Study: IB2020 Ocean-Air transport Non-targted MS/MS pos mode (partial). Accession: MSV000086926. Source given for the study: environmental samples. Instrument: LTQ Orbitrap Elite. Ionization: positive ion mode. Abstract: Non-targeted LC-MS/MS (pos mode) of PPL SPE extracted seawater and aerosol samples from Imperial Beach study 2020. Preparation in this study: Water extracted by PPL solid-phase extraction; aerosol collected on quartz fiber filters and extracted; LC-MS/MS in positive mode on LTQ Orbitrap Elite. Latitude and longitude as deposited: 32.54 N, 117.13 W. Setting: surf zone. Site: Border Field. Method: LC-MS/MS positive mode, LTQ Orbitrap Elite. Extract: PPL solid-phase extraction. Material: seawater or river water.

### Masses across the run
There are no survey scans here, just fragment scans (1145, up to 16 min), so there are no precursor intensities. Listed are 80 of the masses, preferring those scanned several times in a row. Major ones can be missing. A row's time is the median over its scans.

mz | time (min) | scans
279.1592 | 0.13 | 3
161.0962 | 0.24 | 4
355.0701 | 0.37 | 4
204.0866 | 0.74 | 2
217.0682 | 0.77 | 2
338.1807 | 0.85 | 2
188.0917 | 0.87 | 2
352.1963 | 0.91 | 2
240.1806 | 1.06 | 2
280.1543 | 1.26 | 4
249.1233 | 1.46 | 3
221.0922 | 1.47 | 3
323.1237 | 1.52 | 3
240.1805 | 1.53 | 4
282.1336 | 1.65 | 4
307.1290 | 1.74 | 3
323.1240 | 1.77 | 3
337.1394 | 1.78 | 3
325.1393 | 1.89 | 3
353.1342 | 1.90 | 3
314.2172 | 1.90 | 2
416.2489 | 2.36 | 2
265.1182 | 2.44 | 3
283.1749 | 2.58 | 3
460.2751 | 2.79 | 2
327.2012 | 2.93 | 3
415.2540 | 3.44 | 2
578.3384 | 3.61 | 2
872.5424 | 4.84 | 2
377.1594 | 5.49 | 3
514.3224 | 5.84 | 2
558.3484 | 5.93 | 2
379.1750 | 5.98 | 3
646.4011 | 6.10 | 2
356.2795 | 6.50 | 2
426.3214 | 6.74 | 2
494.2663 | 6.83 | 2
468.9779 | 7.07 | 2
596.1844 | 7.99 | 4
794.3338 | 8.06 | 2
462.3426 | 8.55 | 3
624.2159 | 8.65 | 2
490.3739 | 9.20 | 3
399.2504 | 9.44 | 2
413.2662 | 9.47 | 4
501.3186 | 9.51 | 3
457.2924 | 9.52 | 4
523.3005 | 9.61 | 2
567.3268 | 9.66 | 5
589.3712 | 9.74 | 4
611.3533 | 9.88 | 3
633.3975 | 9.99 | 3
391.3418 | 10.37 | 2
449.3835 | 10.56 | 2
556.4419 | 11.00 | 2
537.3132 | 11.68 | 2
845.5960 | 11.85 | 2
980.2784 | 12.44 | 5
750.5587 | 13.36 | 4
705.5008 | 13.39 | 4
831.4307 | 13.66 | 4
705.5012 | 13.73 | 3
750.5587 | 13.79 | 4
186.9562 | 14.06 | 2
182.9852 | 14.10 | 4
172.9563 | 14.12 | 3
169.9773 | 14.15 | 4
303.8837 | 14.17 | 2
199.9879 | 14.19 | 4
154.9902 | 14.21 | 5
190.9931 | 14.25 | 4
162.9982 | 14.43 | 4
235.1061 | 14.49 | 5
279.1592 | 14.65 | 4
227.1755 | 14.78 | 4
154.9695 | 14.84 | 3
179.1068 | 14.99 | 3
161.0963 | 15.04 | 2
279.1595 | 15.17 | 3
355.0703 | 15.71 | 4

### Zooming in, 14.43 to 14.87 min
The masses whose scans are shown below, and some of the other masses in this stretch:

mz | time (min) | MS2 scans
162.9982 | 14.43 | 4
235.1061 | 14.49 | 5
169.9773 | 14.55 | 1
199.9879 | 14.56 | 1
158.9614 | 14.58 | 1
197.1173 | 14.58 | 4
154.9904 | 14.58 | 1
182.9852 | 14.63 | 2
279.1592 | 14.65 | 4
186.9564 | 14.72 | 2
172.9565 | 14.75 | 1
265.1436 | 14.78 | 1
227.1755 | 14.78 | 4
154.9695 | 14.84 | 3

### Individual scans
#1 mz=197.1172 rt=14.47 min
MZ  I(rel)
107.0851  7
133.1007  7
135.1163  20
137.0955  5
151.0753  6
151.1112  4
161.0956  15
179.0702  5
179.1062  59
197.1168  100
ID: [M+H]+ of C11H16O3; best candidate, uncertain: Loliolide, CC1(C)CC(O)CC2(C)OC(=O)C=C12.
Peaks: m/z 107.0851 C8H11+ (C3H6O3 lost) | m/z 133.1007 C10H13+ (CH2O2 + H2O lost) | m/z 135.1163 C10H15+ (CH2O3 lost) | m/z 137.0955 C9H13O+ (C2H4O2 lost) | m/z 151.0753 C9H11O2+ (C2H6O lost) | m/z 151.1112 C10H15O+ (CH2O2 lost) | m/z 161.0956 C11H13O+ (2 H2O lost) | m/z 179.1062 C11H15O2+ (H2O lost) | m/z 197.1168 precursor
Chance of each structure for C11H16O3 [M+H]+: Loliolide, CC1(C)CC(O)CC2(C)OC(=O)C=C12, p=60% | something else, p=40%

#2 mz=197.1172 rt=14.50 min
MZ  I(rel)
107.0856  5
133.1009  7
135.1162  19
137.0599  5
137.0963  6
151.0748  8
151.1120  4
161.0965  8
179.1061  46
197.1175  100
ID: [M+H]+ of C11H16O3; best candidate, uncertain: Loliolide, CC1(C)CC(O)CC2(C)OC(=O)C=C12. Class: Benzofurans.
Peaks: m/z 107.0856 C8H11+ (C3H6O3 lost) | m/z 133.1009 C10H13+ (CH2O2 + H2O lost) | m/z 135.1162 C10H15+ (CH2O3 lost) | m/z 137.0599 C8H9O2+ (C3H8O lost) | m/z 137.0963 C9H13O+ (C2H4O2 lost) | m/z 151.0748 C9H11O2+ (C2H6O lost) | m/z 151.1120 C10H15O+ (CH2O2 lost) | m/z 161.0965 C11H13O+ (2 H2O lost) | m/z 179.1061 C11H15O2+ (H2O lost) | m/z 197.1175 precursor
Chance of each structure for C11H16O3 [M+H]+: Loliolide, CC1(C)CC(O)CC2(C)OC(=O)C=C12, p=57% | something else, p=43%

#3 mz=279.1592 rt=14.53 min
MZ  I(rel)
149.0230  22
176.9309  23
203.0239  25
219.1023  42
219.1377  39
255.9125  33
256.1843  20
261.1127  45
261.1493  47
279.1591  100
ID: The ion is C16H23O4+. A better scan would help confirm this.

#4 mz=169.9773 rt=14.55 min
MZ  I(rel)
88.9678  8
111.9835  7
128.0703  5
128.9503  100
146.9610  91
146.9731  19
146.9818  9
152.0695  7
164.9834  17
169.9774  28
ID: Likely inorganic or metal-containing ion.

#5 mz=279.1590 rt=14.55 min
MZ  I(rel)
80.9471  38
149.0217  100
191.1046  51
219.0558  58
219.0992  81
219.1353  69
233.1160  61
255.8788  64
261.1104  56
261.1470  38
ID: Ion C16H23O4+, likely [M+H]+ of C16H22O4; structure open.

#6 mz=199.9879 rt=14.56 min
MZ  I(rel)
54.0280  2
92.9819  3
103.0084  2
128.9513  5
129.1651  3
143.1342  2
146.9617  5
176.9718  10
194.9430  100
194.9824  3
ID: Likely inorganic or metal-containing ion.

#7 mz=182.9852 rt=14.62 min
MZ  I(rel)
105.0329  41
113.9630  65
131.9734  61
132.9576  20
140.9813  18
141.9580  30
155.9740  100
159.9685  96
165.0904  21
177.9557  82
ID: Likely inorganic or metal-containing ion.

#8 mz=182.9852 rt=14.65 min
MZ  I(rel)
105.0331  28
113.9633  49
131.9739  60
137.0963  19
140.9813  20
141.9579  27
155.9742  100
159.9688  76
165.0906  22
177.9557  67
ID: Likely inorganic or metal-containing ion.

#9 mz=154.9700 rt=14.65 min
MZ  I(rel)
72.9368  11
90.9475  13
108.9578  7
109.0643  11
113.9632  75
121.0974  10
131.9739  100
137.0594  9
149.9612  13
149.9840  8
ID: Likely inorganic or metal-containing ion.

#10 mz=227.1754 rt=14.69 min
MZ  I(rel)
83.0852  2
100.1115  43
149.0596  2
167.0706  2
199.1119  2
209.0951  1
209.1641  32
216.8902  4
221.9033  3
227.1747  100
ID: The ion is C12H23N2O2+. A better scan would help confirm this.
Peaks: m/z 100.1115 C6H14N+ | m/z 209.1641 C12H21N2O+ (H2O lost) | m/z 227.1747 precursor

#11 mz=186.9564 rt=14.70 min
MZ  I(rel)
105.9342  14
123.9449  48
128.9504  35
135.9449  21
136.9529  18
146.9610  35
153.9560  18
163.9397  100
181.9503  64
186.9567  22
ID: Likely inorganic or metal-containing ion.

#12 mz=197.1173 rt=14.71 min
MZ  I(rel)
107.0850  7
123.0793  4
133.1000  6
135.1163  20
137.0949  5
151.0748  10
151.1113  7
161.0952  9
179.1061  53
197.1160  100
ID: [M+H]+ of C11H16O3; best candidate, uncertain: Loliolide, CC1(C)CC(O)CC2(C)OC(=O)C=C12.
Peaks: m/z 107.0850 C8H11+ (C3H6O3 lost) | m/z 123.0793 C8H11O+ (C3H6O2 lost) | m/z 133.1000 C10H13+ (CH2O2 + H2O lost) | m/z 135.1163 C10H15+ (CH2O3 lost) | m/z 137.0949 C9H13O+ (C2H4O2 lost) | m/z 151.0748 C9H11O2+ (C2H6O lost) | m/z 151.1113 C10H15O+ (CH2O2 lost) | m/z 161.0952 C11H13O+ (2 H2O lost) | m/z 179.1061 C11H15O2+ (H2O lost) | m/z 197.1160 precursor
Chance of each structure for C11H16O3 [M+H]+: Loliolide, CC1(C)CC(O)CC2(C)OC(=O)C=C12, p=59% | something else, p=41%

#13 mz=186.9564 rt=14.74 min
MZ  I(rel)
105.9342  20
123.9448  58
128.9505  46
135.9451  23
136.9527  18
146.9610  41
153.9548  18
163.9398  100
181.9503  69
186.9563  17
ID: Likely inorganic or metal-containing ion.

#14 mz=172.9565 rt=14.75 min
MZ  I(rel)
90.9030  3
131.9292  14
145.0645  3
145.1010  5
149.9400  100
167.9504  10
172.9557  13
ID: Likely inorganic or metal-containing ion.

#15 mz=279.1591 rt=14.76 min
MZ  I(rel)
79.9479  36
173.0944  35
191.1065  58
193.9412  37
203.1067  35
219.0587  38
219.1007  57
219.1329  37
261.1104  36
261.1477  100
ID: The ion is C16H23O4+.

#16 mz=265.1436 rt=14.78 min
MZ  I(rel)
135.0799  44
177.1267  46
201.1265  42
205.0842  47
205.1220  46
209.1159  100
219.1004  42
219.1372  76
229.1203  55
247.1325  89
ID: Ion C15H21O4+, likely [M+H]+ of C15H20O4; structure open.
Peaks: m/z 135.0799 C9H11O+ | m/z 177.1267 C12H17O+ (C3H4O3 lost) | m/z 201.1265 C14H17O+ (CH2O2 + H2O lost) | m/z 205.1220 C13H17O2+ (C2H4O2 lost) | m/z 209.1159 C12H17O3+ (C3H4O lost) | m/z 219.1004 C13H15O3+ (C2H6O lost) | m/z 219.1372 C14H19O2+ (CH2O2 lost) | m/z 247.1325 C15H19O3+ (H2O lost)

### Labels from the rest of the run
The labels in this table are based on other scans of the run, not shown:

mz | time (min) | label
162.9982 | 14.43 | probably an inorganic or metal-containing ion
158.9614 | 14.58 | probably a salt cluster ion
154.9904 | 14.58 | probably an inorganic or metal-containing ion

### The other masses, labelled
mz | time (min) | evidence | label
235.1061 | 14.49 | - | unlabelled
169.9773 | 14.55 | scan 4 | probably an inorganic or metal-containing ion
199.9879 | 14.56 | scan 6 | probably an inorganic or metal-containing ion
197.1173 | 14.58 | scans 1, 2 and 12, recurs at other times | tentatively Loliolide, C11H16O3 [M+H]+ (perhaps background, or a peak's tail)
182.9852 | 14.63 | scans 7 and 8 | probably an inorganic or metal-containing ion
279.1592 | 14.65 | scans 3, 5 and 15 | probably C16H22O4 [M+H]+
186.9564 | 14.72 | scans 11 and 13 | probably an inorganic or metal-containing ion
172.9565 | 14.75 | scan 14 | probably an inorganic or metal-containing ion
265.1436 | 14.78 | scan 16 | probably C15H20O4 [M+H]+
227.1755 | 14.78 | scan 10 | probably C12H23N2O2+
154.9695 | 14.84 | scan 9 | probably an inorganic or metal-containing ion